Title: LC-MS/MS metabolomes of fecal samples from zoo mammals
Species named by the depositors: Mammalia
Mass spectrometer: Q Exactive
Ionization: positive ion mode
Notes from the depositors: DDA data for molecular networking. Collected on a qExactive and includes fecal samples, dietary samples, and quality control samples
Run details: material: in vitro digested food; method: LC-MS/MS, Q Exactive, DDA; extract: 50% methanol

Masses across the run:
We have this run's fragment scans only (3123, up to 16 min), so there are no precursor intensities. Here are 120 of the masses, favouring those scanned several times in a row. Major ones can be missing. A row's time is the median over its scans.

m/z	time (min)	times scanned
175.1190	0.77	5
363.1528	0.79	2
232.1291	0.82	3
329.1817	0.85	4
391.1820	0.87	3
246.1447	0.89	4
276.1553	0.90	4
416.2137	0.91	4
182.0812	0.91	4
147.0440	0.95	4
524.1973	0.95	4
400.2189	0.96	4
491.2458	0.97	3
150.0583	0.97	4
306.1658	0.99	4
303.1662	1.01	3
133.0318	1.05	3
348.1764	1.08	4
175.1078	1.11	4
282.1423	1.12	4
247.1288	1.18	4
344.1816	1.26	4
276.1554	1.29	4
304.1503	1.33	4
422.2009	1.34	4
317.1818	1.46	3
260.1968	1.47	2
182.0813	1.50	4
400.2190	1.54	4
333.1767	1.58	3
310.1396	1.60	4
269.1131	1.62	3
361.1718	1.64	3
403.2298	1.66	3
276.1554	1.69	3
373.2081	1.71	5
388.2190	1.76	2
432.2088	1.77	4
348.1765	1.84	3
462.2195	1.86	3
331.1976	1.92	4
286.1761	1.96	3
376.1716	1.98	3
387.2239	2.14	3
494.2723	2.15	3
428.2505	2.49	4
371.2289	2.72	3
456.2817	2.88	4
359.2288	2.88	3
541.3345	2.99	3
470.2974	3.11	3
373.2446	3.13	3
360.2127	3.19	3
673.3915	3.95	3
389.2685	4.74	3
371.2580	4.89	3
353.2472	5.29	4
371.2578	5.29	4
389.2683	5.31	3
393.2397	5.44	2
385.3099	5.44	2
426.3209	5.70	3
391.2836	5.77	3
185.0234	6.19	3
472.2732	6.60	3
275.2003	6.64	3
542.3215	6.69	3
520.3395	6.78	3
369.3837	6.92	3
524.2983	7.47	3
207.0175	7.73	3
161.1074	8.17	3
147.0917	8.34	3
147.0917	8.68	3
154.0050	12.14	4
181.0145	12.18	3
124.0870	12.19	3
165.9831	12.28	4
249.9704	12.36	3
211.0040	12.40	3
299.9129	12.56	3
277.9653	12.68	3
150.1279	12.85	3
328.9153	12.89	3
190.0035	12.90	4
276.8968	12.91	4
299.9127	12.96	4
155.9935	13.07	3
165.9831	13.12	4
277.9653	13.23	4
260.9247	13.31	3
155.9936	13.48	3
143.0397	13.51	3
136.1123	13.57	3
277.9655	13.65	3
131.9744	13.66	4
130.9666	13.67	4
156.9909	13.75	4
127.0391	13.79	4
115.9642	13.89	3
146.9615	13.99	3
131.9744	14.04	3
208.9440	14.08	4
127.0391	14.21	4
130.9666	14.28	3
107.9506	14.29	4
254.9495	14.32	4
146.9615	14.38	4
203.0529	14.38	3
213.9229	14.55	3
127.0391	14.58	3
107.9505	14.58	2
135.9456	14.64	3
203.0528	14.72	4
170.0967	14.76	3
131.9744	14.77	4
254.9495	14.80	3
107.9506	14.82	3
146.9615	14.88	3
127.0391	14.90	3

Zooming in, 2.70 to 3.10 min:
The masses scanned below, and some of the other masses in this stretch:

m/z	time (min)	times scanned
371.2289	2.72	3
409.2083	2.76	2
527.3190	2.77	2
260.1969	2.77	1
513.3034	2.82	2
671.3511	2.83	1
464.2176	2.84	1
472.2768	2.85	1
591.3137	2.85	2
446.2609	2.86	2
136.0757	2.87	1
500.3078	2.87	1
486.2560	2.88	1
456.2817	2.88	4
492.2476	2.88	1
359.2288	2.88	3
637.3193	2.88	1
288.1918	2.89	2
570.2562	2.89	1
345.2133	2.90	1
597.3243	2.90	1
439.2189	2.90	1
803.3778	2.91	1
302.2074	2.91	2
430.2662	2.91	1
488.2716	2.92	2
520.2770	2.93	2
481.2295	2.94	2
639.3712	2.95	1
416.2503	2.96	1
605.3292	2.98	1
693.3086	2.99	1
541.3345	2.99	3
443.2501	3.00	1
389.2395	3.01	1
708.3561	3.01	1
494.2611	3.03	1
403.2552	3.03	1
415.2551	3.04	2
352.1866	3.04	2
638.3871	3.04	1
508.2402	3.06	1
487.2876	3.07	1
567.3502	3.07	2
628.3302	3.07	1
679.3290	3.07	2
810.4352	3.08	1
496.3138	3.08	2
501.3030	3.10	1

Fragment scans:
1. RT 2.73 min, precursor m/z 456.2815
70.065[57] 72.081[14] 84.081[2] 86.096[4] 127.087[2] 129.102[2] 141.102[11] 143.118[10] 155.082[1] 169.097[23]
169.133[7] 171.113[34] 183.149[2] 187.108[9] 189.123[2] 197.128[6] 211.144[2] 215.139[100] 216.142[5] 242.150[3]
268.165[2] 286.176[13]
[M+H]+ of C21H37N5O6; a weak lead is CC(N)C(=O)NC(C)C(=O)N1CCCC1C(=O)NC(C(=O)NC(C(=O)O)C(C)C)C(C)C or something close to it. Class: Polypeptides.
Peak formulas, by exact mass: m/z 286.176 C13H24N3O4+ (C8H14N2O2 lost) | m/z 215.139 C10H19N2O3+ | m/z 197.128 C10H17N2O2+ | m/z 187.108 C8H15N2O3+ | m/z 171.113 C8H15N2O2+ | m/z 169.133 C9H17N2O+ | m/z 169.097 C8H13N2O2+ | m/z 143.118 C7H15N2O+ | m/z 141.102 C7H13N2O+ | m/z 72.081 C4H10N+ | m/z 70.065 C4H8N+

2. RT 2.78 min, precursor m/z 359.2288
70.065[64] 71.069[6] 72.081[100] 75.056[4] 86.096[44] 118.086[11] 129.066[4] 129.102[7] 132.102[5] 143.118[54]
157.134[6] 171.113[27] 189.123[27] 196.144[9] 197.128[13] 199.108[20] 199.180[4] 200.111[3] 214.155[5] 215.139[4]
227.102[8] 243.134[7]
Ion C16H31N4O5+, likely [M+H]+ of C16H30N4O5; structure open.
Peak formulas, by exact mass: m/z 243.134 C11H19N2O4+ (C5H12N2O lost) | m/z 227.102 C10H15N2O4+ (C6H16N2O lost) | m/z 214.155 C10H20N3O2+ (C6H11NO3 lost) | m/z 199.108 C9H15N2O3+ (C7H16N2O2 lost) | m/z 197.128 C10H17N2O2+ (C6H14N2O3 lost) | m/z 196.144 C10H18N3O+ (C6H13NO4 lost) | m/z 189.123 C8H17N2O3+ (C8H14N2O2 lost) | m/z 171.113 C8H15N2O2+ (C8H16N2O3 lost) | m/z 157.134 C8H17N2O+ | m/z 143.118 C7H15N2O+ | m/z 132.102 C6H14NO2+ | m/z 129.102 C6H13N2O+ | m/z 118.086 C5H12NO2+ | m/z 86.096 C5H12N+ | m/z 72.081 C4H10N+ | m/z 70.065 C4H8N+
Structure candidates for C16H30N4O5 [M+H]+, most likely first: CCC(C)C(N)C(=O)NCC(=O)NC(C(=O)NC(C)C(=O)O)C(C)C (in silico), p=0.15 | CC(C)CC(N)C(=O)NCC(=O)NC(C(=O)NC(C)C(=O)O)C(C)C (in silico), p=0.03 | other, p=0.82

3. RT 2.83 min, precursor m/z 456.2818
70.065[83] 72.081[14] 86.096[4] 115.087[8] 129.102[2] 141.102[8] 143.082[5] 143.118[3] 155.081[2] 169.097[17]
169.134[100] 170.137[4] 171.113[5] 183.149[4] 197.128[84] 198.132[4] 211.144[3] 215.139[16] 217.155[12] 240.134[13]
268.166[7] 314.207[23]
[M+H]+ of C21H37N5O6; a weak lead is CC(N)C(=O)NC(C)C(=O)N1CCCC1C(=O)NC(C(=O)NC(C(=O)O)C(C)C)C(C)C or something close to it. Class: Polypeptides.
Peak formulas, by exact mass: m/z 314.207 C15H28N3O4+ (C6H10N2O2 lost) | m/z 268.166 C13H22N3O3+ (C8H16N2O3 lost) | m/z 240.134 C11H18N3O3+ | m/z 217.155 C10H21N2O3+ | m/z 215.139 C10H19N2O3+ | m/z 197.128 C10H17N2O2+ | m/z 183.149 C10H19N2O+ | m/z 171.113 C8H15N2O2+ | m/z 169.134 C9H17N2O+ | m/z 169.097 C8H13N2O2+ | m/z 143.082 C6H11N2O2+ | m/z 141.102 C7H13N2O+ | m/z 115.087 C5H11N2O+ | m/z 86.096 C5H12N+ | m/z 72.081 C4H10N+ | m/z 70.065 C4H8N+

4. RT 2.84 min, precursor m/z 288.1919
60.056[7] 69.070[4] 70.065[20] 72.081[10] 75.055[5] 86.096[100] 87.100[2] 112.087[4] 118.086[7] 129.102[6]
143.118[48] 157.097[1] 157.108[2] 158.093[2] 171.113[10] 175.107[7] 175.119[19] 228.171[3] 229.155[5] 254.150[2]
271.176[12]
[M+H]+ of C13H25N3O4; a weak lead is Ile-Gly-Val, CCC(C)C(N)C(=O)NCC(=O)NC(C(=O)O)C(C)C or something close to it. Class: Polypeptides.
Peak formulas, by exact mass: m/z 229.155 C11H21N2O3+ (C2H5NO lost) | m/z 175.107 C7H15N2O3+ (C6H11NO lost) | m/z 171.113 C8H15N2O2+ (C5H11NO2 lost) | m/z 143.118 C7H15N2O+ (C6H11NO3 lost) | m/z 129.102 C6H13N2O+ (C7H13NO3 lost) | m/z 118.086 C5H12NO2+ (C8H14N2O2 lost) | m/z 86.096 C5H12N+ | m/z 75.055 C2H7N2O+ | m/z 72.081 C4H10N+ | m/z 70.065 C4H8N+ | m/z 69.070 C5H9+

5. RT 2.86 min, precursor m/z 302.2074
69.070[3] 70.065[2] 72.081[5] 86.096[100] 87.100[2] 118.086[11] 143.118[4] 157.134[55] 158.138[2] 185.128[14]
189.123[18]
[M+H]+ of C14H27N3O4; a weak lead is Ala-Ile-Val, CCC(C)C(NC(=O)C(C)N)C(=O)NC(C(=O)O)C(C)C or something close to it.
Peak formulas, by exact mass: m/z 189.123 C8H17N2O3+ (C6H11NO lost) | m/z 185.128 C9H17N2O2+ (C5H11NO2 lost) | m/z 157.134 C8H17N2O+ (C6H11NO3 lost) | m/z 143.118 C7H15N2O+ (C7H13NO3 lost) | m/z 118.086 C5H12NO2+ (C9H16N2O2 lost) | m/z 86.096 C5H12N+ | m/z 72.081 C4H10N+

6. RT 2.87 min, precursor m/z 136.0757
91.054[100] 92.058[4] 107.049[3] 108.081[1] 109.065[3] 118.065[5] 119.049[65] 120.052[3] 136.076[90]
Composition C8H10NO+; not identified further. May be an in-source fragment.
Peak formulas, by exact mass: m/z 136.076 C8H10NO+ (precursor) | m/z 119.049 C8H7O+ (NH3 lost) | m/z 118.065 C8H8N+ (H2O lost) | m/z 91.054 C7H7+ (CH3NO lost)

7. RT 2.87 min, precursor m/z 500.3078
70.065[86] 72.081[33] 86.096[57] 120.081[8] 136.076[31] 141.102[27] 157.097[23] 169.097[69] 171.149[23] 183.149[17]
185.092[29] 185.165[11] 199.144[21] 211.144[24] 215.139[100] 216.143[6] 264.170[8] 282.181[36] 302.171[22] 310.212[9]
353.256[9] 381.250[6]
Ion C23H42N5O7+, likely [M+H]+ of C23H41N5O7; structure open. Class: Polypeptides.
Peak formulas, by exact mass: m/z 381.250 C19H33N4O4+ (C4H9NO3 lost) | m/z 353.256 C18H33N4O3+ (C5H9NO4 lost) | m/z 310.212 C16H28N3O3+ (C7H14N2O4 lost) | m/z 302.171 C13H24N3O5+ (C10H18N2O2 lost) | m/z 282.181 C14H24N3O3+ | m/z 264.170 C14H22N3O2+ | m/z 215.139 C10H19N2O3+ | m/z 211.144 C11H19N2O2+ | m/z 199.144 C10H19N2O2+ | m/z 185.165 C10H21N2O+ | m/z 185.092 C8H13N2O3+ | m/z 183.149 C10H19N2O+ | m/z 171.149 C9H19N2O+ | m/z 169.097 C8H13N2O2+ | m/z 157.097 C7H13N2O2+ | m/z 141.102 C7H13N2O+ | m/z 136.076 C8H10NO+ | m/z 120.081 C8H10N+ | m/z 86.096 C5H12N+ | m/z 72.081 C4H10N+ | m/z 70.065 C4H8N+

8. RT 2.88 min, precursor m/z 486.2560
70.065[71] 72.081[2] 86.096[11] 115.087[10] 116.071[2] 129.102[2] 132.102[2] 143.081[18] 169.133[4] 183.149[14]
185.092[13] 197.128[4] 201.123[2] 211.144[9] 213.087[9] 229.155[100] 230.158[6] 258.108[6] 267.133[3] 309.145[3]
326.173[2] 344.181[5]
Tentative composition C21H36N5O8+.
Peak formulas, by exact mass: m/z 344.181 C15H26N3O6+ (C6H10N2O2 lost) | m/z 258.108 C10H16N3O5+ | m/z 229.155 C11H21N2O3+ | m/z 213.087 C9H13N2O4+ | m/z 211.144 C11H19N2O2+ | m/z 185.092 C8H13N2O3+ | m/z 183.149 C10H19N2O+ | m/z 169.133 C9H17N2O+ | m/z 143.081 C6H11N2O2+ | m/z 115.087 C5H11N2O+ | m/z 86.096 C5H12N+ | m/z 70.065 C4H8N+

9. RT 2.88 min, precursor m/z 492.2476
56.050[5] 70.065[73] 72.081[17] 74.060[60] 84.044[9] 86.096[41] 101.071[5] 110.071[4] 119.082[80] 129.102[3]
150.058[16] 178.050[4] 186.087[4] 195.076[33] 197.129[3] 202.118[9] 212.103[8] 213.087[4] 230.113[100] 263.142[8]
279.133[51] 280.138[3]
Ion C20H38N5O7S+, likely [M+H]+ of C20H37N5O7S; structure open.
Peak formulas, by exact mass: m/z 279.133 C14H19N2O4+ | m/z 230.113 C9H16N3O4+ | m/z 212.103 C9H14N3O3+ | m/z 202.118 C8H16N3O3+ | m/z 195.076 C9H11N2O3+ | m/z 186.087 C7H12N3O3+ | m/z 178.050 C9H8NO3+ | m/z 150.058 C5H12NO2S+ | m/z 119.082 C4H11N2O2+ | m/z 101.071 C4H9N2O+ | m/z 86.096 C5H12N+ | m/z 84.044 C4H6NO+ | m/z 74.060 C3H8NO+ | m/z 72.081 C4H10N+ | m/z 70.065 C4H8N+ | m/z 56.050 C3H6N+
Structure candidates for C20H37N5O7S [M+H]+, most likely first: CSCCC(NC(=O)C(CC(C)C)NC(=O)C(CCC(N)=O)NC(=O)C(N)C(C)O)C(=O)O (in silico), p=0.11 | CCC(C)C(NC(=O)C(CCC(N)=O)NC(=O)C(N)C(C)O)C(=O)NC(CCSC)C(=O)O (in silico), p=0.07 | other, p=0.82

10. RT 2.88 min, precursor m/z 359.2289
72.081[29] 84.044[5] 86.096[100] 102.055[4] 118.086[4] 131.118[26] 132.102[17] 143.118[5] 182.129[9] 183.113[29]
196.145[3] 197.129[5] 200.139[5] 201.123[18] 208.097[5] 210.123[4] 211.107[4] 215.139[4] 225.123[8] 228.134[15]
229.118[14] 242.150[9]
[M+H]+ of C16H30N4O5; a weak lead is Ile-Gln-Val, CCC(C)C(N)C(=O)NC(CCC(N)=O)C(=O)NC(C(=O)O)C(C)C or something close to it. Class: Carboxylic acids and derivatives.
Peak formulas, by exact mass: m/z 242.150 C11H20N3O3+ (C5H11NO2 lost) | m/z 229.118 C10H17N2O4+ (C6H14N2O lost) | m/z 228.134 C10H18N3O3+ (C6H13NO2 lost) | m/z 225.123 C11H17N2O3+ (C5H14N2O2 lost) | m/z 201.123 C9H17N2O3+ (C7H14N2O2 lost) | m/z 200.139 C9H18N3O2+ (C7H13NO3 lost) | m/z 197.129 C10H17N2O2+ (C6H14N2O3 lost) | m/z 183.113 C9H15N2O2+ (C7H16N2O3 lost) | m/z 182.129 C9H16N3O+ (C7H15NO4 lost) | m/z 143.118 C7H15N2O+ | m/z 132.102 C6H14NO2+ | m/z 131.118 C6H15N2O+ | m/z 102.055 C4H8NO2+ | m/z 86.096 C5H12N+ | m/z 84.044 C4H6NO+ | m/z 72.081 C4H10N+
Structure candidates for C16H30N4O5 [M+H]+, most likely first: Ile-Gln-Val, CCC(C)C(N)C(=O)NC(CCC(N)=O)C(=O)NC(C(=O)O)C(C)C, p=0.38 | Leu-Gln-Val, CC(C)CC(N)C(=O)NC(CCC(N)=O)C(=O)NC(C(=O)O)C(C)C, p=0.11 | other, p=0.51

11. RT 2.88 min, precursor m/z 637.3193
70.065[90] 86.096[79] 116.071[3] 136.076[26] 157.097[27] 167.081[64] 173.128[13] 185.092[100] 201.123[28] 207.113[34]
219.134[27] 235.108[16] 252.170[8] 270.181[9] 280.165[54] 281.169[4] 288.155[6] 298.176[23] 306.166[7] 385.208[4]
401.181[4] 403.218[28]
Ion C29H45N6O10+, likely [M+H]+ of C29H44N6O10; structure open. Class: Polypeptides.
Peak formulas, by exact mass: m/z 403.218 C17H31N4O7+ | m/z 385.208 C17H29N4O6+ | m/z 306.166 C12H24N3O6+ | m/z 298.176 C14H24N3O4+ | m/z 288.155 C12H22N3O5+ | m/z 280.165 C14H22N3O3+ | m/z 270.181 C13H24N3O3+ | m/z 252.170 C13H22N3O2+ | m/z 235.108 C12H15N2O3+ | m/z 219.134 C9H19N2O4+ | m/z 207.113 C11H15N2O2+ | m/z 201.123 C9H17N2O3+ | m/z 185.092 C8H13N2O3+ | m/z 173.128 C8H17N2O2+ | m/z 167.081 C8H11N2O2+ | m/z 157.097 C7H13N2O2+ | m/z 136.076 C8H10NO+ | m/z 86.096 C5H12N+ | m/z 70.065 C4H8N+

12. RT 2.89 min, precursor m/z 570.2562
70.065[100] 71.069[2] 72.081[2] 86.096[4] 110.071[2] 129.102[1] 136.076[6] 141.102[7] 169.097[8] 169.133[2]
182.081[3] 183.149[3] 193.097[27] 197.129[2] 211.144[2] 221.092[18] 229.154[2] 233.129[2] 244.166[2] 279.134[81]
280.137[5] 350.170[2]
Composition C28H36N5O8+; not identified further.
Peak formulas, by exact mass: m/z 279.134 C14H19N2O4+ | m/z 221.092 C11H13N2O3+ | m/z 193.097 C10H13N2O2+ | m/z 169.097 C8H13N2O2+ | m/z 141.102 C7H13N2O+ | m/z 136.076 C8H10NO+ | m/z 86.096 C5H12N+ | m/z 70.065 C4H8N+

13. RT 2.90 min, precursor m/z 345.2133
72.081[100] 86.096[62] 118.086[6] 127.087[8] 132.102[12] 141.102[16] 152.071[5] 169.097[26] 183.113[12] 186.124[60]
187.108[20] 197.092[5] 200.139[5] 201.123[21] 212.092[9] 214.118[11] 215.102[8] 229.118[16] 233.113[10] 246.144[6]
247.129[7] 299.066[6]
Ion C15H29N4O5+, likely [M+H]+ of C15H28N4O5; structure open.
Peak formulas, by exact mass: m/z 247.129 C10H19N2O5+ (C5H10N2 lost) | m/z 246.144 C10H20N3O4+ (C5H9NO lost) | m/z 233.113 C9H17N2O5+ (C6H12N2 lost) | m/z 229.118 C10H17N2O4+ (C5H12N2O lost) | m/z 215.102 C9H15N2O4+ (C6H14N2O lost) | m/z 214.118 C9H16N3O3+ (C6H13NO2 lost) | m/z 212.092 C10H14NO4+ (C5H15N3O lost) | m/z 201.123 C9H17N2O3+ (C6H12N2O2 lost) | m/z 200.139 C9H18N3O2+ (C6H11NO3 lost) | m/z 197.092 C9H13N2O3+ (C6H16N2O2 lost) | m/z 187.108 C8H15N2O3+ (C7H14N2O2 lost) | m/z 186.124 C8H16N3O2+ (C7H13NO3 lost) | m/z 183.113 C9H15N2O2+ (C6H14N2O3 lost) | m/z 169.097 C8H13N2O2+ (C7H16N2O3 lost) | m/z 152.071 C8H10NO2+ (C7H19N3O3 lost) | m/z 141.102 C7H13N2O+ | m/z 132.102 C6H14NO2+ | m/z 127.087 C6H11N2O+ | m/z 118.086 C5H12NO2+ | m/z 86.096 C5H12N+ | m/z 72.081 C4H10N+
Structure candidates for C15H28N4O5 [M+H]+, most likely first: Val-Asn-Ile, CCC(C)C(NC(=O)C(CC(N)=O)NC(=O)C(N)C(C)C)C(=O)O, p=0.17 | Val-Asn-Leu, CC(C)CC(NC(=O)C(CC(N)=O)NC(=O)C(N)C(C)C)C(=O)O, p=0.14 | other, p=0.69

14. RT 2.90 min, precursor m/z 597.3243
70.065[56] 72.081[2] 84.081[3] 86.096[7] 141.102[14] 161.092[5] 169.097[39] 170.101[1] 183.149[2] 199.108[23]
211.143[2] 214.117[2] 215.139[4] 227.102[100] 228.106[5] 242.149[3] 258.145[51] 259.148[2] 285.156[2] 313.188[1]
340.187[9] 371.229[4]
Tentative composition C27H45N6O9+. This ion alone may not settle the call.
Peak formulas, by exact mass: m/z 371.229 C17H31N4O5+ | m/z 340.187 C16H26N3O5+ | m/z 258.145 C11H20N3O4+ | m/z 227.102 C10H15N2O4+ | m/z 215.139 C10H19N2O3+ | m/z 199.108 C9H15N2O3+ | m/z 169.097 C8H13N2O2+ | m/z 161.092 C6H13N2O3+ | m/z 141.102 C7H13N2O+ | m/z 86.096 C5H12N+ | m/z 70.065 C4H8N+

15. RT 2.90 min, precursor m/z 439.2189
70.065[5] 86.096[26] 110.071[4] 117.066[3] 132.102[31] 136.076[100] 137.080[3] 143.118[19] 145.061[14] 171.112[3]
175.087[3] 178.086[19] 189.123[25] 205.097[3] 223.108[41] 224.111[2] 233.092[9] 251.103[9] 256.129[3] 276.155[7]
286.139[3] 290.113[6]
Ion C20H31N4O7+, likely [M+H]+ of C20H30N4O7; structure open. Class: Polypeptides.
Peak formulas, by exact mass: m/z 290.113 C14H16N3O4+ (C6H15NO3 lost) | m/z 276.155 C11H22N3O5+ (C9H9NO2 lost) | m/z 251.103 C12H15N2O4+ (C8H16N2O3 lost) | m/z 233.092 C12H13N2O3+ | m/z 223.108 C11H15N2O3+ | m/z 189.123 C8H17N2O3+ | m/z 178.086 C10H12NO2+ | m/z 145.061 C5H9N2O3+ | m/z 143.118 C7H15N2O+ | m/z 136.076 C8H10NO+ | m/z 132.102 C6H14NO2+ | m/z 110.071 C5H8N3+ | m/z 86.096 C5H12N+ | m/z 70.065 C4H8N+

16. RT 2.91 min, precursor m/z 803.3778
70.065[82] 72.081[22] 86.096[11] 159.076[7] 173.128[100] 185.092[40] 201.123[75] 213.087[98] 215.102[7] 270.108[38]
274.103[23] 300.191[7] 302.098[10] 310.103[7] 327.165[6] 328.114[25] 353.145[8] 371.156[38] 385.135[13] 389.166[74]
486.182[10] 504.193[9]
Ion C33H55N8O15+, likely [M+H]+ of C33H54N8O15; structure open. Class: Polypeptides. This scan alone may not settle the call.
Peak formulas, by exact mass: m/z 371.156 C15H23N4O7+ | m/z 328.114 C13H18N3O7+ | m/z 310.103 C13H16N3O6+ | m/z 302.098 C11H16N3O7+ | m/z 300.191 C14H26N3O4+ | m/z 274.103 C10H16N3O6+ | m/z 270.108 C11H16N3O5+ | m/z 215.102 C9H15N2O4+ | m/z 213.087 C9H13N2O4+ | m/z 201.123 C9H17N2O3+ | m/z 185.092 C8H13N2O3+ | m/z 173.128 C8H17N2O2+ | m/z 159.076 C6H11N2O3+ | m/z 86.096 C5H12N+ | m/z 72.081 C4H10N+ | m/z 70.065 C4H8N+

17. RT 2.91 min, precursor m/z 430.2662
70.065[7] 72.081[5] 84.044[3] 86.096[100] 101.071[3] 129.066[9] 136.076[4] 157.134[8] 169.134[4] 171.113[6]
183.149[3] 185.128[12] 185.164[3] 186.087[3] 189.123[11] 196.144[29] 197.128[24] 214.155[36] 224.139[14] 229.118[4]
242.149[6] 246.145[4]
Ion C19H36N5O6+, likely [M+H]+ of C19H35N5O6; structure open. Class: Polypeptides.
Peak formulas, by exact mass: m/z 246.145 C10H20N3O4+ (C9H16N2O2 lost) | m/z 242.149 C11H20N3O3+ (C8H16N2O3 lost) | m/z 224.139 C11H18N3O2+ | m/z 214.155 C10H20N3O2+ | m/z 197.128 C10H17N2O2+ | m/z 196.144 C10H18N3O+ | m/z 189.123 C8H17N2O3+ | m/z 185.128 C9H17N2O2+ | m/z 171.113 C8H15N2O2+ | m/z 157.134 C8H17N2O+ | m/z 129.066 C5H9N2O2+ | m/z 86.096 C5H12N+ | m/z 72.081 C4H10N+ | m/z 70.065 C4H8N+
Structure candidates for C19H35N5O6 [M+H]+, most likely first: CC(C)CC(NC(=O)C(N)CCC(N)=O)C(=O)NC(CC(C)C)C(=O)NCC(=O)O, p=0.17 | other, p=0.83

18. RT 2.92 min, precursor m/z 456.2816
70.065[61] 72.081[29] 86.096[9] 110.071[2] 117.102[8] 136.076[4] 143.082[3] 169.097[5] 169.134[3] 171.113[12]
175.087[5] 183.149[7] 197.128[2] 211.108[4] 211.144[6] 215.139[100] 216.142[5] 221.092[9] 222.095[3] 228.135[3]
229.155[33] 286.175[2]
[M+H]+ of C21H37N5O6; a weak lead is CC(N)C(=O)NC(C)C(=O)N1CCCC1C(=O)NC(C(=O)NC(C(=O)O)C(C)C)C(C)C or something close to it. Class: Polypeptides.
Peak formulas, by exact mass: m/z 229.155 C11H21N2O3+ | m/z 221.092 C11H13N2O3+ | m/z 215.139 C10H19N2O3+ | m/z 211.144 C11H19N2O2+ | m/z 183.149 C10H19N2O+ | m/z 175.087 C10H11N2O+ | m/z 171.113 C8H15N2O2+ | m/z 169.097 C8H13N2O2+ | m/z 136.076 C8H10NO+ | m/z 117.102 C5H13N2O+ | m/z 86.096 C5H12N+ | m/z 72.081 C4H10N+ | m/z 70.065 C4H8N+

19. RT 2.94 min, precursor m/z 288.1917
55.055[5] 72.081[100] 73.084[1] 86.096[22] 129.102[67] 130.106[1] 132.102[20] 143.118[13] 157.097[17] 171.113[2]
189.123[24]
Ion C13H26N3O4+, likely [M+H]+ of C13H25N3O4; structure open. Class: Polypeptides.
Peak formulas, by exact mass: m/z 189.123 C8H17N2O3+ (C5H9NO lost) | m/z 157.097 C7H13N2O2+ (C6H13NO2 lost) | m/z 143.118 C7H15N2O+ (C6H11NO3 lost) | m/z 132.102 C6H14NO2+ (C7H12N2O2 lost) | m/z 129.102 C6H13N2O+ (C7H13NO3 lost) | m/z 86.096 C5H12N+ | m/z 72.081 C4H10N+ | m/z 55.055 C4H7+
Structure candidates for C13H25N3O4 [M+H]+, most likely first: Val-Gly-Ile, CCC(C)C(NC(=O)CNC(=O)C(N)C(C)C)C(=O)O, p=0.36 | Val-Gly-Leu, CC(C)CC(NC(=O)CNC(=O)C(N)C(C)C)C(=O)O, p=0.09 | other, p=0.55

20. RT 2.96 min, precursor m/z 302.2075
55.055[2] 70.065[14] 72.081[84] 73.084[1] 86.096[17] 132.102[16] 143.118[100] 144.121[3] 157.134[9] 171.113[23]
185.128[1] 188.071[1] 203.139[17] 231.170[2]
Ion C14H28N3O4+, likely [M+H]+ of C14H27N3O4; structure open.
Peak formulas, by exact mass: m/z 203.139 C9H19N2O3+ (C5H9NO lost) | m/z 171.113 C8H15N2O2+ (C6H13NO2 lost) | m/z 157.134 C8H17N2O+ (C6H11NO3 lost) | m/z 143.118 C7H15N2O+ (C7H13NO3 lost) | m/z 132.102 C6H14NO2+ (C8H14N2O2 lost) | m/z 86.096 C5H12N+ | m/z 72.081 C4H10N+ | m/z 70.065 C4H8N+
Structure candidates for C14H27N3O4 [M+H]+, most likely first: Ala-Val-Ile, CCC(C)C(NC(=O)C(NC(=O)C(C)N)C(C)C)C(=O)O, p=0.18 | Ala-Val-Leu, CC(C)CC(NC(=O)C(NC(=O)C(C)N)C(C)C)C(=O)O, p=0.12 | other, p=0.70

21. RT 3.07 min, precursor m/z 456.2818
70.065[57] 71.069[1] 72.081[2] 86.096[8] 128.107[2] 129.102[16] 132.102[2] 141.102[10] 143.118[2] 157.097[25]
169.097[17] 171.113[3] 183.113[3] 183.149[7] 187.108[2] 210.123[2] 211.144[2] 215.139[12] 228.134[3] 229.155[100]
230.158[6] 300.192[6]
Ion C21H38N5O6+, likely [M+H]+ of C21H37N5O6; structure open. Class: Polypeptides.
Peak formulas, by exact mass: m/z 300.192 C14H26N3O4+ (C7H12N2O2 lost) | m/z 229.155 C11H21N2O3+ | m/z 215.139 C10H19N2O3+ | m/z 183.149 C10H19N2O+ | m/z 169.097 C8H13N2O2+ | m/z 157.097 C7H13N2O2+ | m/z 141.102 C7H13N2O+ | m/z 129.102 C6H13N2O+ | m/z 86.096 C5H12N+ | m/z 70.065 C4H8N+

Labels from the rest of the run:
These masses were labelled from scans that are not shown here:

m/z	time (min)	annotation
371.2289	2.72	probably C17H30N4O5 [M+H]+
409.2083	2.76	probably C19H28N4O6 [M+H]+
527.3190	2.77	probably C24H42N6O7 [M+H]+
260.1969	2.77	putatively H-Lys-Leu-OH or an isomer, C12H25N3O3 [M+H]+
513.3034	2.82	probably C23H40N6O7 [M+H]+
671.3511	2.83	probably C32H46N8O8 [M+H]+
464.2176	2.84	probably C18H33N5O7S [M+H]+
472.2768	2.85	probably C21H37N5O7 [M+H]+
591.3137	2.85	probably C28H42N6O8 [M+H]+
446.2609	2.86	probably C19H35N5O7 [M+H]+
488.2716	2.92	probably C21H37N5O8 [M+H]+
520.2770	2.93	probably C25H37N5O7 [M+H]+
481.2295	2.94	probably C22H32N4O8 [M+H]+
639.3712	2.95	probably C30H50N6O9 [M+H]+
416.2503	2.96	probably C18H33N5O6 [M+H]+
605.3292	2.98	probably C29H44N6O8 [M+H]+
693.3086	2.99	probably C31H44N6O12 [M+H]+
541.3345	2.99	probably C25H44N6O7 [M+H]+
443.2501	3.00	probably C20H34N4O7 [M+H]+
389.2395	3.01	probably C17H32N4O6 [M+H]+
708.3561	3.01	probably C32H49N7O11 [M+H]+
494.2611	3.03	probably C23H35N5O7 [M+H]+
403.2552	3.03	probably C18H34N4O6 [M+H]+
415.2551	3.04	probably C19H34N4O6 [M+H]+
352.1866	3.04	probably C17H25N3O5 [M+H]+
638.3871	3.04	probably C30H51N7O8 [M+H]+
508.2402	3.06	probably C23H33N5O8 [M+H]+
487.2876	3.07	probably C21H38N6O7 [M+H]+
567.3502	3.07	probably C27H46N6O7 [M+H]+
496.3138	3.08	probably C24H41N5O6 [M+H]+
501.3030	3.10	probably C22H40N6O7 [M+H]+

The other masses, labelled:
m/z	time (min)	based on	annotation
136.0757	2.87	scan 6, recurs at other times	C8H10NO+ (perhaps background, or a peak's tail)
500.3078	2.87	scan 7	probably C23H41N5O7 [M+H]+
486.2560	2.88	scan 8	tentatively C21H36N5O8+
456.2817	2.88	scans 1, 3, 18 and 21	tentatively CC(N)C(=O)NC(C)C(=O)N1CCCC1C(=O)NC(C(=O)NC(C(=O)O)C(C)C)C(C)C or an isomer, C21H37N5O6 [M+H]+
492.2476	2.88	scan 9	probably C20H37N5O7S [M+H]+
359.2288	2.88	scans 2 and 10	tentatively Ile-Gln-Val or an isomer, C16H30N4O5 [M+H]+
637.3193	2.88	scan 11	probably C29H44N6O10 [M+H]+
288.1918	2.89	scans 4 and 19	tentatively Ile-Gly-Val or an isomer, C13H25N3O4 [M+H]+
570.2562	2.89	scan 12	C28H36N5O8+
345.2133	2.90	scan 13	probably C15H28N4O5 [M+H]+
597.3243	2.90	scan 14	tentatively C27H45N6O9+
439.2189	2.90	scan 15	probably C20H30N4O7 [M+H]+
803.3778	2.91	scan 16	probably C33H54N8O15 [M+H]+
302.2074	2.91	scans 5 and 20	tentatively Ala-Ile-Val or an isomer, C14H27N3O4 [M+H]+
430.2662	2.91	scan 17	probably C19H35N5O6 [M+H]+
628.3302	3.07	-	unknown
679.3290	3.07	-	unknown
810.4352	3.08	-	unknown